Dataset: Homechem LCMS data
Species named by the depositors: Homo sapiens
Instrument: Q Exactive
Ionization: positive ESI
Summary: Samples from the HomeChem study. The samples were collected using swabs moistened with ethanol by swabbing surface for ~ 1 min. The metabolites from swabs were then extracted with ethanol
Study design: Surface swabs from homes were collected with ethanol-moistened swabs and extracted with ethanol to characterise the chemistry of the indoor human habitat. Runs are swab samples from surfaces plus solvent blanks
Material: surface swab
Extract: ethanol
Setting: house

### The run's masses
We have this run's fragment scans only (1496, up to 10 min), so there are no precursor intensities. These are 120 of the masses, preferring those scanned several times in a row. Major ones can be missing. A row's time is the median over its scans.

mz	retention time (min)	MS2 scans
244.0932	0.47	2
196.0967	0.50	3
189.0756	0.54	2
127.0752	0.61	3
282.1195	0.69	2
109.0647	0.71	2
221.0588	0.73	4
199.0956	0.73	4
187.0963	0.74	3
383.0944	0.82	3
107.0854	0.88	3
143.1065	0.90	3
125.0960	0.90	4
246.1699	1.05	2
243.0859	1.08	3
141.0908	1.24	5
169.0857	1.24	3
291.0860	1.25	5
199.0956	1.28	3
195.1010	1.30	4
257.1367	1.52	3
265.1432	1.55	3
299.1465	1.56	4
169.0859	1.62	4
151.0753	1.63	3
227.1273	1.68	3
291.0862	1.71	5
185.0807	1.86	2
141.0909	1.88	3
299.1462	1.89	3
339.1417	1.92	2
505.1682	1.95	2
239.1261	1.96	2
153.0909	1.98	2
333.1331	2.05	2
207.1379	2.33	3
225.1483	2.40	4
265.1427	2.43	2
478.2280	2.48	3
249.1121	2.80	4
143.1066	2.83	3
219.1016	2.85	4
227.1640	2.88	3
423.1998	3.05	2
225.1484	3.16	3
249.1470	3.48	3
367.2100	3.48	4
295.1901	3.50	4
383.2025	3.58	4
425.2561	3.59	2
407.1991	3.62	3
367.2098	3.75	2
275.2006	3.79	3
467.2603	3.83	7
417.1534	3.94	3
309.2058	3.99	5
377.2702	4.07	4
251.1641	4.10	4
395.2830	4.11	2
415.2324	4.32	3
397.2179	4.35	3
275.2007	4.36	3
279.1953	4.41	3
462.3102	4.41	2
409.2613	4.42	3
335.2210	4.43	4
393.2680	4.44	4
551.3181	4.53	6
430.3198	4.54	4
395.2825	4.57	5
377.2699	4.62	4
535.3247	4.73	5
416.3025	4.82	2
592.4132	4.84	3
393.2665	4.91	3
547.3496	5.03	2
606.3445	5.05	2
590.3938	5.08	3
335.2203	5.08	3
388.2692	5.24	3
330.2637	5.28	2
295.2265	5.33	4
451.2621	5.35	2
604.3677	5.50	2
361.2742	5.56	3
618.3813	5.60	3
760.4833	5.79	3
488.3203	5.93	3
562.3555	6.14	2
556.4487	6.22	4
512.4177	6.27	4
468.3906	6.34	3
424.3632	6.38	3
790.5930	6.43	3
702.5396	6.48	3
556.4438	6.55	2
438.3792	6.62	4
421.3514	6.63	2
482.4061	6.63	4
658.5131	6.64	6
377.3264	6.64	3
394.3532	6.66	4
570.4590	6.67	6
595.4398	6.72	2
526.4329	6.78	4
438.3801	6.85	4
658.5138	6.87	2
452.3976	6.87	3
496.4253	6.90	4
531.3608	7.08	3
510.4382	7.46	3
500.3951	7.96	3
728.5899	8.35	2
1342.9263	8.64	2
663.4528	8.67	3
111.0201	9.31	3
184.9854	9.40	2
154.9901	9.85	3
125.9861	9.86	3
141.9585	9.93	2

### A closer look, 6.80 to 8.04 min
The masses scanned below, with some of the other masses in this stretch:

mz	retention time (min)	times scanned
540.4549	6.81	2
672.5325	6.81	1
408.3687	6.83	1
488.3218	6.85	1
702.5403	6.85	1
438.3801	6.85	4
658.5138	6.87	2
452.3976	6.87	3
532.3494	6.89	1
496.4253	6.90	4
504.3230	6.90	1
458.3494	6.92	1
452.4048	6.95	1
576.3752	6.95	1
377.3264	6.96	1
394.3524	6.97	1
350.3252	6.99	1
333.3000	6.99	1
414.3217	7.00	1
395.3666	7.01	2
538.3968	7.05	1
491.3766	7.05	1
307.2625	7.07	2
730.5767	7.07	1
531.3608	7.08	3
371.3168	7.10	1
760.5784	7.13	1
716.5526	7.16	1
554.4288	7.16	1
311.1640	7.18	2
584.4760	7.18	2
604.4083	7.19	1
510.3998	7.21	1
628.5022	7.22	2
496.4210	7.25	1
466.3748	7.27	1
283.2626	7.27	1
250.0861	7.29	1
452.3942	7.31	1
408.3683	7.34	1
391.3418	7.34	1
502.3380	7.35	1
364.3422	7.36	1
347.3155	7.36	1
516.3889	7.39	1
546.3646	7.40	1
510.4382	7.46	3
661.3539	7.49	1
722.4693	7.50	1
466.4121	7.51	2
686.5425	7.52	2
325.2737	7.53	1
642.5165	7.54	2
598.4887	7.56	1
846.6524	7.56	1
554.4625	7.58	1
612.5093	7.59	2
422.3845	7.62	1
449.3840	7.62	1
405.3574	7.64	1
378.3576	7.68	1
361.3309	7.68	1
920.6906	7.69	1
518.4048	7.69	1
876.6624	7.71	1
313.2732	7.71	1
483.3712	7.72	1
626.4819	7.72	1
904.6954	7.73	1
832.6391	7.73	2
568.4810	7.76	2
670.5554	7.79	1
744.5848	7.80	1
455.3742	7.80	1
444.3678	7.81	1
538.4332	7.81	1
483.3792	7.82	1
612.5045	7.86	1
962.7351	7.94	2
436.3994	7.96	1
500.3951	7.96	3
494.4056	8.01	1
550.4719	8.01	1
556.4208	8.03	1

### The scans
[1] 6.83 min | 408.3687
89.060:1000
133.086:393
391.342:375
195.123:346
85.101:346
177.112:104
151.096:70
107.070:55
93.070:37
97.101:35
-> Tentatively 2-[2-[2-(2-tetradecoxyethoxy)ethoxy]ethoxy]ethanol, CCCCCCCCCCCCCCOCCOCCOCCOCCO or a related isomer (C22H46O5, [M+NH4]+). Likely class: Organooxygen compounds.
Fragment ions:
  85.101 = C6H13+
  107.070 = C4H11O3+
  151.096 = C6H15O4+
  195.123 = C8H19O5+
  391.342 = C22H47O5+ loss of NH3

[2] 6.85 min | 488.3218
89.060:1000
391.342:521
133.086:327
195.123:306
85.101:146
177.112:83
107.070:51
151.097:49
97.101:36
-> Small ions: 133.086 C6H13O3+, 107.070 C4H11O3+, 89.060 C4H9O2+, 85.101 C6H13+. Often a marker: 133.086 (polyethylene glycol unit), 89.060 (polyethylene glycol unit); isomers are possible.

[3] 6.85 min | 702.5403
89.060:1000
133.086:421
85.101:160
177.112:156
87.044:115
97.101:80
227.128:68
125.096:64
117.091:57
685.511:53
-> Small ions: 133.086 C6H13O3+, 117.091 C6H13O2+, 97.101 C7H13+, 89.060 C4H9O2+, 87.044 C4H7O2+, 85.101 C6H13+. Often a marker: 133.086 (polyethylene glycol unit), 89.060 (polyethylene glycol unit); isomers are possible.

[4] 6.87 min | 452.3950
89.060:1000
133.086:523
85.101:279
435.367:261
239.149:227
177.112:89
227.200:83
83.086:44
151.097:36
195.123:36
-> Tentatively CCCCCCCCCCCCCCOCCOCCOCCOCCOCCO or a related isomer (C24H50O6, [M+NH4]+). Likely class: Organooxygen compounds.
Fragment ions:
  83.086 = C6H11+
  85.101 = C6H13+
  227.200 = C14H27O2+
  239.149 = C10H23O6+
  435.367 = C24H51O6+ loss of NH3

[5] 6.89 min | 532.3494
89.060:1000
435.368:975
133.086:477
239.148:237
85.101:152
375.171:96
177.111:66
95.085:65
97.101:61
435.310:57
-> [M+NH4]+ of C24H50O9S; probably CCCCCCCCCCCCCCOCCOCCOCCOCCOCCOS(=O)(=O)O or a near isomer.
Fragment ions:
  85.101 = C6H13+
  89.060 = C4H9O2+
  95.085 = C7H11+
  97.101 = C7H13+
  133.086 = C6H13O3+
  177.111 = C8H17O4+
  239.148 = C10H23O6+
  435.368 = C24H51O6+ loss of H3NO3S

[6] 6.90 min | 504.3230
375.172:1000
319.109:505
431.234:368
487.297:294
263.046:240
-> [M+NH4]+ of C29H43O4P; best candidate, uncertain: CC(C)(C)c1cc2c(c(C(C)(C)C)c1)OP(=O)(O)Oc1c(cc(C(C)(C)C)cc1C(C)(C)C)C2.
Candidates for C29H43O4P [M+NH4]+, with the chance of each:
  CC(C)(C)c1cc2c(c(C(C)(C)C)c1)OP(=O)(O)Oc1c(cc(C(C)(C)C)cc1C(C)(C)C)C2 63%
  none of these 37%
Fragment ions:
  263.046 = C13H12O4P+
  319.109 = C17H20O4P+
  375.172 = C21H28O4P+
  431.234 = C25H36O4P+ loss of C4H11N
  487.297 = C29H44O4P+ loss of NH3

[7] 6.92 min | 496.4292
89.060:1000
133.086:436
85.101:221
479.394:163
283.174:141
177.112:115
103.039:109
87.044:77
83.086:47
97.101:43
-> Small ions: 133.086 C6H13O3+, 103.039 C4H7O3+, 89.060 C4H9O2+, 87.044 C4H7O2+, 85.101 C6H13+. Often a marker: 133.086 (polyethylene glycol unit), 89.060 (polyethylene glycol unit); isomers are possible.

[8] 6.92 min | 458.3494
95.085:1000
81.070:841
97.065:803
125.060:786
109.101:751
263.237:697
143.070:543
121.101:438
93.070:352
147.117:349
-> Small ions: 147.117 C11H15+, 143.070 C7H11O3+, 125.060 C7H9O2+, 121.101 C9H13+, 109.101 C8H13+, 97.065 C6H9O+, 95.085 C7H11+, 93.070 C7H9+, 81.070 C6H9+.

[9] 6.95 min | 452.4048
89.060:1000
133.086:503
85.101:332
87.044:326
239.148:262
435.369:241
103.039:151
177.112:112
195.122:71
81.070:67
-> Small ions: 133.086 C6H13O3+, 103.039 C4H7O3+, 89.060 C4H9O2+, 87.044 C4H7O2+, 85.101 C6H13+, 81.070 C6H9+. Often a marker: 133.086 (polyethylene glycol unit), 89.060 (polyethylene glycol unit); isomers are possible.

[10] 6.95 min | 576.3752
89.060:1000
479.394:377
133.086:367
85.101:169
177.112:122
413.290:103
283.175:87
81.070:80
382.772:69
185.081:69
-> Tentatively CCCCCCCCCCCCCCOCCOCCOCCOCCOCCOCCOS(=O)(=O)O or a related isomer (C26H54O10S, [M+NH4]+). Likely class: Organic sulfuric acids and derivatives.
Fragment ions:
  81.070 = C6H9+
  85.101 = C6H13+
  89.060 = C4H9O2+
  133.086 = C6H13O3+
  177.112 = C8H17O4+
  185.081 = C9H13O4+
  283.175 = C12H27O7+
  413.290 = C23H41O6+
  479.394 = C26H55O7+ loss of H3NO3S

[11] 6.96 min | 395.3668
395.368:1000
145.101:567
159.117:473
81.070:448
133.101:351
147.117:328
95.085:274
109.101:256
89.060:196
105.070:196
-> Tentative composition C29H47+. Likely class: Steroids and steroid derivatives.
Candidates, with the chance of each:
  Ikshusterol, CCC(CCC(C)C1CCC2C3C(O)C=C4CC(O)CCC4(C)C3CCC12C)C(C)C as [M+H-2H2O]+ 19%
  Stigmast-4-ene-3,6-diol, CCC(CCC(C)C1CCC2C3CC(O)C4=CC(O)CCC4(C)C3CCC12C)C(C)C as [M+H-2H2O]+ 4%
  CCC(CCC(C)C1CCC2C3C=CC4=CC=CCC4(C)C3CCC12C)C(C)C as [M+H]+ 4%
  none of these 73%
Fragment ions:
  81.070 = C6H9+
  95.085 = C7H11+
  105.070 = C8H9+
  109.101 = C8H13+
  133.101 = C10H13+
  145.101 = C11H13+
  147.117 = C11H15+
  159.117 = C12H15+
  395.368 = precursor

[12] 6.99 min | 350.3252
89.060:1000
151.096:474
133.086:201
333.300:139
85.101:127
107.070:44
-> Tentatively 2-[2-(2-tridecoxyethoxy)ethoxy]ethanol, CCCCCCCCCCCCCOCCOCCOCCO or a related isomer (C19H40O4, [M+NH4]+). Likely class: Organooxygen compounds.
Fragment ions:
  85.101 = C6H13+
  107.070 = C4H11O3+
  151.096 = C6H15O4+
  333.300 = C19H41O4+ loss of NH3

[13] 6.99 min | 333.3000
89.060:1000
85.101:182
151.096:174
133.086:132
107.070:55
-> Tentatively 2-[2-(2-tridecoxyethoxy)ethoxy]ethanol, CCCCCCCCCCCCCOCCOCCOCCO or a related isomer (C19H40O4, [M+H]+). Likely class: Organooxygen compounds.
Fragment ions:
  85.101 = C6H13+
  107.070 = C4H11O3+
  151.096 = C6H15O4+

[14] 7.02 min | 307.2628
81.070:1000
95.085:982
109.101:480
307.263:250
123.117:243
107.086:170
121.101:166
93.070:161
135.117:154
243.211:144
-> Likely formula C20H34O2 ([M+H]+, ion C20H35O2+). Likely class: Fatty Acyls.
Fragment ions:
  81.070 = C6H9+
  93.070 = C7H9+
  95.085 = C7H11+
  107.086 = C8H11+
  109.101 = C8H13+
  121.101 = C9H13+
  123.117 = C9H15+
  135.117 = C10H15+
  243.211 = C18H27+
  307.263 = precursor

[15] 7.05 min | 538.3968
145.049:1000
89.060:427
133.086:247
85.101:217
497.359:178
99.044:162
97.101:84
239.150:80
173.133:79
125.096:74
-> Small ions: 145.049 C6H9O4+, 133.086 C6H13O3+, 99.044 C5H7O2+, 97.101 C7H13+, 89.060 C4H9O2+, 85.101 C6H13+. Often a marker: 133.086 (polyethylene glycol unit), 89.060 (polyethylene glycol unit); isomers are possible.

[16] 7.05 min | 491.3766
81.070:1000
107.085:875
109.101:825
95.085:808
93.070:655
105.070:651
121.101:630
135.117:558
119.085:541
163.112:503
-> Small ions: 163.112 C11H15O+, 135.117 C10H15+, 121.101 C9H13+, 119.085 C9H11+, 109.101 C8H13+, 107.085 C8H11+, 105.070 C8H9+, 95.085 C7H11+, 93.070 C7H9+, 81.070 C6H9+.

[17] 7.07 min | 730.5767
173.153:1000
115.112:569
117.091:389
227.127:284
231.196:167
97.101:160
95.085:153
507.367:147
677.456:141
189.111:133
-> Small ions: 173.153 C10H21O2+, 117.091 C6H13O2+, 115.112 C7H15O+, 97.101 C7H13+, 95.085 C7H11+. Ranked ion formulas (unconfirmed): C48H76NO4+ 0.39; C41H81NO7P+ 0.16.

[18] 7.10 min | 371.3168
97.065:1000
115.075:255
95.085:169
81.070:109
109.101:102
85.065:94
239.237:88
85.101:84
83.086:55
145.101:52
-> Tentative composition C22H43O4+. Another ion of the same compound would help confirm this.
Fragment ions:
  81.070 = C6H9+
  83.086 = C6H11+
  85.065 = C5H9O+
  85.101 = C6H13+
  95.085 = C7H11+
  97.065 = C6H9O+
  109.101 = C8H13+
  115.075 = C6H11O2+
  145.101 = C11H13+
  239.237 = C16H31O+

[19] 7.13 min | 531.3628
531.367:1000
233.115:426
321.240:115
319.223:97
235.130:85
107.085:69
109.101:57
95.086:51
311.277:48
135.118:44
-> Small ions: 109.101 C8H13+, 107.085 C8H11+, 95.086 C7H11+.

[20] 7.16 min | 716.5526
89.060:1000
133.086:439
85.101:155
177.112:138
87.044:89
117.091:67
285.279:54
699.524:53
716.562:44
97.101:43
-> Likely formula C36H74O12 ([M+NH4]+, ion C36H78NO12+). Likely class: Organooxygen compounds.
Candidates for C36H74O12 [M+NH4]+, with the chance of each:
  CCCCCCCCCCCCCCOCCOCCOCCOCCOCCOCCOCCOCCOCCOCCOCCO 46%
  none of these 54%
Fragment ions:
  85.101 = C6H13+
  87.044 = C4H7O2+
  89.060 = C4H9O2+
  97.101 = C7H13+
  117.091 = C6H13O2+
  133.086 = C6H13O3+
  177.112 = C8H17O4+
  285.279 = C18H37O2+
  699.524 = C36H75O12+ loss of NH3

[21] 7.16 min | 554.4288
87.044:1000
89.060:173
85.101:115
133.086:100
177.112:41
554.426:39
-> Tentatively CCCCCCCCCCCCOCCOCCOCCOCCOCCOCCOCCOC(C)=O or a related isomer (C28H56O9, [M+NH4]+). Likely class: Carboxylic acids and derivatives.
Fragment ions:
  85.101 = C6H13+
  87.044 = C4H7O2+
  89.060 = C4H9O2+
  133.086 = C6H13O3+
  177.112 = C8H17O4+
  554.426 = precursor

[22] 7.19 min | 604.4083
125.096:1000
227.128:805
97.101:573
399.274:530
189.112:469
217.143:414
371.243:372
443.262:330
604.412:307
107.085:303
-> Likely formula C31H54O10 ([M+NH4]+, ion C31H58NO10+).
Fragment ions:
  97.101 = C7H13+
  107.085 = C8H11+
  189.112 = C9H17O4+
  217.143 = C11H21O4+
  227.128 = C12H19O4+
  371.243 = C20H35O6+
  399.274 = C22H39O6+
  604.412 = precursor

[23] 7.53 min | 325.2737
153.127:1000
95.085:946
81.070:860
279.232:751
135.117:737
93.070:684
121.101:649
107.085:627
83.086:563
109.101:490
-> Likely formula C20H36O3 ([M+H]+, ion C20H37O3+). Likely class: Fatty Acyls.
Fragment ions:
  81.070 = C6H9+
  83.086 = C6H11+
  93.070 = C7H9+
  95.085 = C7H11+
  107.085 = C8H11+
  109.101 = C8H13+
  121.101 = C9H13+
  135.117 = C10H15+
  153.127 = C10H17O+
  279.232 = C18H31O2+ loss of C2H6O

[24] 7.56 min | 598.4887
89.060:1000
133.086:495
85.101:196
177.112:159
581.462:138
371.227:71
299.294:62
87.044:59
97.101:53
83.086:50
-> Tentatively CCCCCCCCCCCCCCCOCCOCCOCCOCCOCCOCCOCCOCCO or a related isomer (C31H64O9, [M+NH4]+).
Fragment ions:
  83.086 = C6H11+
  85.101 = C6H13+
  87.044 = C4H7O2+
  97.101 = C7H13+
  299.294 = C19H39O2+
  371.227 = C16H35O9+
  581.462 = C31H65O9+ loss of NH3

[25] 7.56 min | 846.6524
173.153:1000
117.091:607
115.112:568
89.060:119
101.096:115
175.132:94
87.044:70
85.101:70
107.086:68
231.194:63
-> Likely formula C43H88O14 ([M+NH4]+, ion C43H92NO14+). Likely class: Organooxygen compounds.
Candidates for C43H88O14 [M+NH4]+, with the chance of each:
  CCCCOCC(C)OCC(C)OCC(C)OCC(C)OCC(C)OCC(C)OCC(C)OCC(C)OCC(C)OCC(C)OCC(C)OCC(C)OCC(C)O (in silico) 17%
  CCCCOC(C)COC(C)COC(C)COC(C)COC(C)COC(C)COC(C)COC(C)COC(C)COC(C)COC(C)COC(C)COC(C)CO 9%
  none of these 74%
Fragment ions:
  85.101 = C6H13+
  87.044 = C4H7O2+
  89.060 = C4H9O2+
  101.096 = C6H13O+
  107.086 = C8H11+
  115.112 = C7H15O+
  117.091 = C6H13O2+
  173.153 = C10H21O2+
  175.132 = C9H19O3+

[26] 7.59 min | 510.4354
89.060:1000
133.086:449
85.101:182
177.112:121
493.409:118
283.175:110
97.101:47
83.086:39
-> Tentatively CCCCCCCCCCCCCCCOCCOCCOCCOCCOCCOCCO or a related isomer (C27H56O7, [M+NH4]+).
Fragment ions:
  85.101 = C6H13+
  97.101 = C7H13+
  283.175 = C12H27O7+
  493.409 = C27H57O7+ loss of NH3

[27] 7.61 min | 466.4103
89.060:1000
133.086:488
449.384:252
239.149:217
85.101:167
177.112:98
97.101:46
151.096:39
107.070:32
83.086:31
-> Tentatively CCCCCCCCCCCCCCCOCCOCCOCCOCCOCCO or a related isomer (C25H52O6, [M+NH4]+). Likely class: Organooxygen compounds.
Fragment ions:
  85.101 = C6H13+
  97.101 = C7H13+
  239.149 = C10H23O6+
  449.384 = C25H53O6+ loss of NH3

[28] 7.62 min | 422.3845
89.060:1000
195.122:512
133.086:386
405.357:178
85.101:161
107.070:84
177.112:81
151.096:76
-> Tentatively 2-[2-[2-(2-pentadecoxyethoxy)ethoxy]ethoxy]ethanol, CCCCCCCCCCCCCCCOCCOCCOCCOCCO or a related isomer (C23H48O5, [M+NH4]+).
Fragment ions:
  85.101 = C6H13+
  107.070 = C4H11O3+
  151.096 = C6H15O4+
  195.122 = C8H19O5+
  405.357 = C23H49O5+ loss of NH3

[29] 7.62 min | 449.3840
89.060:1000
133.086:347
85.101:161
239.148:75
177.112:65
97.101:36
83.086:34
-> Tentatively CCCCCCCCCCCCCCCOCCOCCOCCOCCOCCO or a related isomer (C25H52O6, [M+H]+).
Fragment ions:
  85.101 = C6H13+
  239.148 = C10H23O6+

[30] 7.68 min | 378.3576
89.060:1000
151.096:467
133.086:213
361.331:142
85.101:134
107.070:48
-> Tentatively 2-[2-(2-pentadecoxyethoxy)ethoxy]ethanol, CCCCCCCCCCCCCCCOCCOCCOCCO or a related isomer (C21H44O4, [M+NH4]+). Likely class: Organooxygen compounds.
Fragment ions:
  85.101 = C6H13+
  107.070 = C4H11O3+
  151.096 = C6H15O4+
  361.331 = C21H45O4+ loss of NH3

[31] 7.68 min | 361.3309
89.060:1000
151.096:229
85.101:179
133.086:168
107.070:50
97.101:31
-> Elutes with scan 30, and together they fit one molecule, C21H44O4, as [M+NH4]+ there and [M+H]+ here. [M+H]+ of C21H44O4; probably 2-[2-(2-pentadecoxyethoxy)ethoxy]ethanol, CCCCCCCCCCCCCCCOCCOCCOCCO or a near isomer. Likely class: Organooxygen compounds.
Fragment ions:
  85.101 = C6H13+
  107.070 = C4H11O3+
  151.096 = C6H15O4+

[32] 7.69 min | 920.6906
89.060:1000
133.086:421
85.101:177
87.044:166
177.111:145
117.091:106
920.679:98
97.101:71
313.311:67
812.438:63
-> Tentatively CCCCCCCCCCCCCCCCOCCOCCOCCOCCOCCOCCOCCOCCOCCOCCOCCOCCOCCOCCOCCO or a related isomer (C46H94O16, [M+NH4]+). Likely class: Organooxygen compounds.
Candidates for C46H94O16 [M+NH4]+, with the chance of each:
  CCCCCCCCCCCCCCCCOCCOCCOCCOCCOCCOCCOCCOCCOCCOCCOCCOCCOCCOCCOCCO 37%
  none of these 63%
Fragment ions:
  85.101 = C6H13+
  87.044 = C4H7O2+
  89.060 = C4H9O2+
  97.101 = C7H13+
  117.091 = C6H13O2+
  133.086 = C6H13O3+
  177.111 = C8H17O4+
  313.311 = C20H41O2+
  920.679 = precursor

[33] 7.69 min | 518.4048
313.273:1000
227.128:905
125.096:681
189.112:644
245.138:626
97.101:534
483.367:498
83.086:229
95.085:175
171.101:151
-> Tentative composition C28H56NO7+.
Fragment ions:
  83.086 = C6H11+
  95.085 = C7H11+
  97.101 = C7H13+
  171.101 = C9H15O3+
  189.112 = C9H17O4+
  227.128 = C12H19O4+
  245.138 = C12H21O5+
  313.273 = C19H37O3+
  483.367 = C28H51O6+ loss of H2O + NH3

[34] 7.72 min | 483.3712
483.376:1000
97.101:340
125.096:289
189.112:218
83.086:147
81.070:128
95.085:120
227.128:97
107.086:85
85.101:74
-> Small ions: 107.086 C8H11+, 97.101 C7H13+, 95.085 C7H11+, 85.101 C6H13+, 83.086 C6H11+, 81.070 C6H9+.

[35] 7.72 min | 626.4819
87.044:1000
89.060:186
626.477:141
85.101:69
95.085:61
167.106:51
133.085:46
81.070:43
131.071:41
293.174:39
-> Likely formula C32H64O10 ([M+NH4]+, ion C32H68NO10+). This scan alone may not settle the call.
Candidates, with the chance of each:
  C=COCCOCCOCCOCCOCCOCCOCCOCCOCCOCCCCCCCCCCCC as [M+NH4]+ 13%
  CCCCCCCCCCCCOCCOCCOCCOCCOCCOCCOCCOCCOCCOCCN as [M+H]+ 6%
  none of these 81%
Fragment ions:
  81.070 = C6H9+
  85.101 = C6H13+
  87.044 = C4H7O2+
  89.060 = C4H9O2+
  95.085 = C7H11+
  131.071 = C6H11O3+
  133.085 = C6H13O3+
  167.106 = C10H15O2+
  626.477 = precursor

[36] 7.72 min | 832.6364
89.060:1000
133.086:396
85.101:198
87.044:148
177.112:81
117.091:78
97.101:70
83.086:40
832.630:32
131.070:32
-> Tentatively CCCCCCCCCCCCCCCCOCCOCCOCCOCCOCCOCCOCCOCCOCCOCCOCCOCCOCCO or a related isomer (C42H86O14, [M+NH4]+). Likely class: Organooxygen compounds.
Fragment ions:
  83.086 = C6H11+
  85.101 = C6H13+
  87.044 = C4H7O2+
  89.060 = C4H9O2+
  97.101 = C7H13+
  117.091 = C6H13O2+
  133.086 = C6H13O3+
  177.112 = C8H17O4+
  832.630 = precursor

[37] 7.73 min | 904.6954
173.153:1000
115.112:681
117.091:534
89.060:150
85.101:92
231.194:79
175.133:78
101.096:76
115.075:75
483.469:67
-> Tentative composition C46H98NO15+.
Candidates for C46H94O15 [M+NH4]+, with the chance of each:
  CCCCOCC(C)OCC(C)OCC(C)OCC(C)OCC(C)OCC(C)OCC(C)OCC(C)OCC(C)OCC(C)OCC(C)OCC(C)OCC(C)OCC(C)O 43%
  CCCCOC(C)COC(C)COC(C)COC(C)COC(C)COC(C)COC(C)COC(C)COC(C)COC(C)COC(C)COC(C)COC(C)COC(C)CO 9%
  none of these 48%
Fragment ions:
  85.101 = C6H13+
  89.060 = C4H9O2+
  101.096 = C6H13O+
  115.075 = C6H11O2+
  115.112 = C7H15O+
  117.091 = C6H13O2+
  173.153 = C10H21O2+
  175.133 = C9H19O3+

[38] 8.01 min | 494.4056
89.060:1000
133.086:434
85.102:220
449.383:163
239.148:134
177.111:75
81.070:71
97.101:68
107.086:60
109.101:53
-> Likely formula C26H52O7 ([M+NH4]+, ion C26H56NO7+).
Fragment ions:
  81.070 = C6H9+
  85.102 = C6H13+
  97.101 = C7H13+
  107.086 = C8H11+
  109.101 = C8H13+
  239.148 = C10H23O6+
  449.383 = C25H53O6+ loss of CH3NO

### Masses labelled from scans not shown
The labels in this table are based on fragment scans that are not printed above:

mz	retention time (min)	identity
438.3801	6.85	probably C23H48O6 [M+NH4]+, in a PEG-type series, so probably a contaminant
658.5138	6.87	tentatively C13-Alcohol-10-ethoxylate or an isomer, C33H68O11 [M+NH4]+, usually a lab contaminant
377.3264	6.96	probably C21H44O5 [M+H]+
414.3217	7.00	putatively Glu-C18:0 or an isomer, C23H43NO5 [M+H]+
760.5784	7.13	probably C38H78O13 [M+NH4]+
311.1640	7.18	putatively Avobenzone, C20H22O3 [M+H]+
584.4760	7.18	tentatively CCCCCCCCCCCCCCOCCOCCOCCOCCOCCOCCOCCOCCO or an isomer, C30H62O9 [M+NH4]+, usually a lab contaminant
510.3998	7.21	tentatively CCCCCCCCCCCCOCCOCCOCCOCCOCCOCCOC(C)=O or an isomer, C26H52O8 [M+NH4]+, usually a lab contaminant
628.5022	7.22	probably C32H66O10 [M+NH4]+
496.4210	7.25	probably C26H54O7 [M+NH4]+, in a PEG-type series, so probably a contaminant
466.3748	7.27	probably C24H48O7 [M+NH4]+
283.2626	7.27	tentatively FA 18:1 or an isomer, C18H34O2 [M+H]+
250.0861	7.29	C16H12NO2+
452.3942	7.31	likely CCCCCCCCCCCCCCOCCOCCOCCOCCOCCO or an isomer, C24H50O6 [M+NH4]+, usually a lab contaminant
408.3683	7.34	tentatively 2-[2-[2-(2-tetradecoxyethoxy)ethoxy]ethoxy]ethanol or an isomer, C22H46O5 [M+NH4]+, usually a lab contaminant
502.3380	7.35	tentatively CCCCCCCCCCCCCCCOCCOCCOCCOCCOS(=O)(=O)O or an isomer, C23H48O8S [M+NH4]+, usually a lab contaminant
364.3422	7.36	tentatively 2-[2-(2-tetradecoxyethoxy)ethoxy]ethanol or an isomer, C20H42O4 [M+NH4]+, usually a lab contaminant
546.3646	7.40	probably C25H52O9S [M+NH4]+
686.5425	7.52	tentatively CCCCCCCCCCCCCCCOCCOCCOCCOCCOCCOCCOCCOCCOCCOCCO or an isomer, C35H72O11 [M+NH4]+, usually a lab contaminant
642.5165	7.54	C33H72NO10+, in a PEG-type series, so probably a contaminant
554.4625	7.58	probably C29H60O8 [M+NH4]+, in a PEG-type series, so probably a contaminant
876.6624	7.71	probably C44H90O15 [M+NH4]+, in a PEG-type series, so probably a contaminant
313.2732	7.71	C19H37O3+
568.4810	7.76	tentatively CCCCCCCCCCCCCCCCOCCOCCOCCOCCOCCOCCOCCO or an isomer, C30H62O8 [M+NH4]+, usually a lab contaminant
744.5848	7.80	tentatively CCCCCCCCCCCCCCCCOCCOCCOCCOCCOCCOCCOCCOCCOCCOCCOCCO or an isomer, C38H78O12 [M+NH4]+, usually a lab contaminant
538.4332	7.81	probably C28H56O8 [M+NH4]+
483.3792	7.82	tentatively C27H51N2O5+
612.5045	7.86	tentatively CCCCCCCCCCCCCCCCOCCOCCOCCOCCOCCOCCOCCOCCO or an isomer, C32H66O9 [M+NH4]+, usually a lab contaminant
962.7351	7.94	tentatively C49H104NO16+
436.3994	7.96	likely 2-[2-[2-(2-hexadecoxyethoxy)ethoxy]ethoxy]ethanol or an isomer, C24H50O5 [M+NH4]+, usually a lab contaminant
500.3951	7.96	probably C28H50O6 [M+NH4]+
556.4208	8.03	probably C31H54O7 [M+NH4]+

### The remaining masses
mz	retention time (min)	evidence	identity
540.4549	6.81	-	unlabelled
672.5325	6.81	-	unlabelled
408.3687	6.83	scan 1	tentatively 2-[2-[2-(2-tetradecoxyethoxy)ethoxy]ethoxy]ethanol or an isomer, C22H46O5 [M+NH4]+, usually a lab contaminant
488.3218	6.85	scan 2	unlabelled
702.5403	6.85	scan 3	unlabelled
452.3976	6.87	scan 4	tentatively CCCCCCCCCCCCCCOCCOCCOCCOCCOCCO or an isomer, C24H50O6 [M+NH4]+, usually a lab contaminant
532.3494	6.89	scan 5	likely CCCCCCCCCCCCCCOCCOCCOCCOCCOCCOS(=O)(=O)O or an isomer, C24H50O9S [M+NH4]+, usually a lab contaminant
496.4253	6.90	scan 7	unlabelled
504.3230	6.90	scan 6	tentatively CC(C)(C)c1cc2c(c(C(C)(C)C)c1)OP(=O)(O)Oc1c(cc(C(C)(C)C)cc1C(C)(C)C)C2, C29H43O4P [M+NH4]+, usually a lab contaminant
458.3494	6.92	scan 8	unlabelled
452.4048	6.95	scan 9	unlabelled
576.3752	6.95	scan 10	tentatively CCCCCCCCCCCCCCOCCOCCOCCOCCOCCOCCOS(=O)(=O)O or an isomer, C26H54O10S [M+NH4]+, usually a lab contaminant
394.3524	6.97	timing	probably [M+NH4]+ of the molecule that gives 377.3264 (C21H44O5)
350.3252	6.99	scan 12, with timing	probably [M+NH4]+ of the molecule that gives 333.3000 (tentatively 2-[2-(2-tridecoxyethoxy)ethoxy]ethanol or an isomer), usually a lab contaminant
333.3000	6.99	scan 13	tentatively 2-[2-(2-tridecoxyethoxy)ethoxy]ethanol or an isomer, C19H40O4 [M+H]+, usually a lab contaminant
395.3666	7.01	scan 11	tentatively C29H47+
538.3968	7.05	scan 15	unlabelled
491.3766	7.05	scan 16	unlabelled
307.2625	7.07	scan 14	probably C20H34O2 [M+H]+
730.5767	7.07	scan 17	unlabelled
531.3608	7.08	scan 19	unlabelled
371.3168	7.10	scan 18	tentatively C22H43O4+
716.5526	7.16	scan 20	probably C36H74O12 [M+NH4]+
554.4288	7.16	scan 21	tentatively CCCCCCCCCCCCOCCOCCOCCOCCOCCOCCOCCOC(C)=O or an isomer, C28H56O9 [M+NH4]+, usually a lab contaminant
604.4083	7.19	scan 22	probably C31H54O10 [M+NH4]+
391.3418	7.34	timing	probably [M+H]+ of the molecule that gives 408.3683 (C22H46O5), usually a lab contaminant
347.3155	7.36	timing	probably [M+H]+ of the molecule that gives 364.3422 (tentatively 2-[2-(2-tetradecoxyethoxy)ethoxy]ethanol or an isomer), usually a lab contaminant
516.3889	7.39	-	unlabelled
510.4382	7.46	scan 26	tentatively CCCCCCCCCCCCCCCOCCOCCOCCOCCOCCOCCO or an isomer, C27H56O7 [M+NH4]+, usually a lab contaminant
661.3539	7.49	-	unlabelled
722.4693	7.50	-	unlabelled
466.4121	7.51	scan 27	tentatively CCCCCCCCCCCCCCCOCCOCCOCCOCCOCCO or an isomer, C25H52O6 [M+NH4]+, usually a lab contaminant
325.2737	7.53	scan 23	probably C20H36O3 [M+H]+
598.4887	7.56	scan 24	tentatively CCCCCCCCCCCCCCCOCCOCCOCCOCCOCCOCCOCCOCCO or an isomer, C31H64O9 [M+NH4]+, usually a lab contaminant
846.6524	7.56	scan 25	probably C43H88O14 [M+NH4]+
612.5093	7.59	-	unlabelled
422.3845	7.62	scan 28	tentatively 2-[2-[2-(2-pentadecoxyethoxy)ethoxy]ethoxy]ethanol or an isomer, C23H48O5 [M+NH4]+, usually a lab contaminant
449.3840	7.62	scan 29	tentatively CCCCCCCCCCCCCCCOCCOCCOCCOCCOCCO or an isomer, C25H52O6 [M+H]+, usually a lab contaminant
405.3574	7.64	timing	probably [M+H]+ of the molecule that gives 422.3845 (C23H48O5), usually a lab contaminant
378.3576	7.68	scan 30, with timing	probably [M+NH4]+ of the molecule that gives 361.3309 (likely 2-[2-(2-pentadecoxyethoxy)ethoxy]ethanol or an isomer), usually a lab contaminant
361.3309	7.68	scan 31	likely 2-[2-(2-pentadecoxyethoxy)ethoxy]ethanol or an isomer, C21H44O4 [M+H]+, usually a lab contaminant
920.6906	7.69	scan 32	tentatively CCCCCCCCCCCCCCCCOCCOCCOCCOCCOCCOCCOCCOCCOCCOCCOCCOCCOCCOCCOCCO or an isomer, C46H94O16 [M+NH4]+, usually a lab contaminant
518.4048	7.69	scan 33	tentatively C28H56NO7+
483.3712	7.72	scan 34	unlabelled
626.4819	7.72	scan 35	probably C32H64O10 [M+NH4]+
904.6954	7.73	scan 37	tentatively C46H98NO15+
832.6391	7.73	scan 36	tentatively CCCCCCCCCCCCCCCCOCCOCCOCCOCCOCCOCCOCCOCCOCCOCCOCCOCCOCCO or an isomer, C42H86O14 [M+NH4]+, usually a lab contaminant
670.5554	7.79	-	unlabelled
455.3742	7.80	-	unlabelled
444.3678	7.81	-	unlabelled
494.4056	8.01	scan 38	probably C26H52O7 [M+NH4]+
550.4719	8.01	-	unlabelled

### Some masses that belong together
- At 6.96 min, 2 masses probably come from one molecule, C21H44O5: 377.3264 [M+H]+ and 394.3524 [M+NH4]+.
- At 6.99 min, 2 masses probably come from one molecule, tentatively 2-[2-(2-tridecoxyethoxy)ethoxy]ethanol or an isomer (C19H40O4), usually a lab contaminant: 333.3000 [M+H]+ and 350.3252 [M+NH4]+.
- At 7.34 min, 2 masses probably come from one molecule, tentatively 2-[2-[2-(2-tetradecoxyethoxy)ethoxy]ethoxy]ethanol or an isomer (C22H46O5), usually a lab contaminant: 408.3683 [M+NH4]+ and 391.3418 [M+H]+.
- At 7.36 min, 2 masses probably come from one molecule, tentatively 2-[2-(2-tetradecoxyethoxy)ethoxy]ethanol or an isomer (C20H42O4), usually a lab contaminant: 364.3422 [M+NH4]+ and 347.3155 [M+H]+.
- At 7.62 min, 2 masses probably come from one molecule, tentatively 2-[2-[2-(2-pentadecoxyethoxy)ethoxy]ethoxy]ethanol or an isomer (C23H48O5), usually a lab contaminant: 422.3845 [M+NH4]+ and 405.3574 [M+H]+.
- At 7.68 min, 2 masses probably come from one molecule, likely 2-[2-(2-pentadecoxyethoxy)ethoxy]ethanol or an isomer (C21H44O4), usually a lab contaminant: 361.3309 [M+H]+ and 378.3576 [M+NH4]+.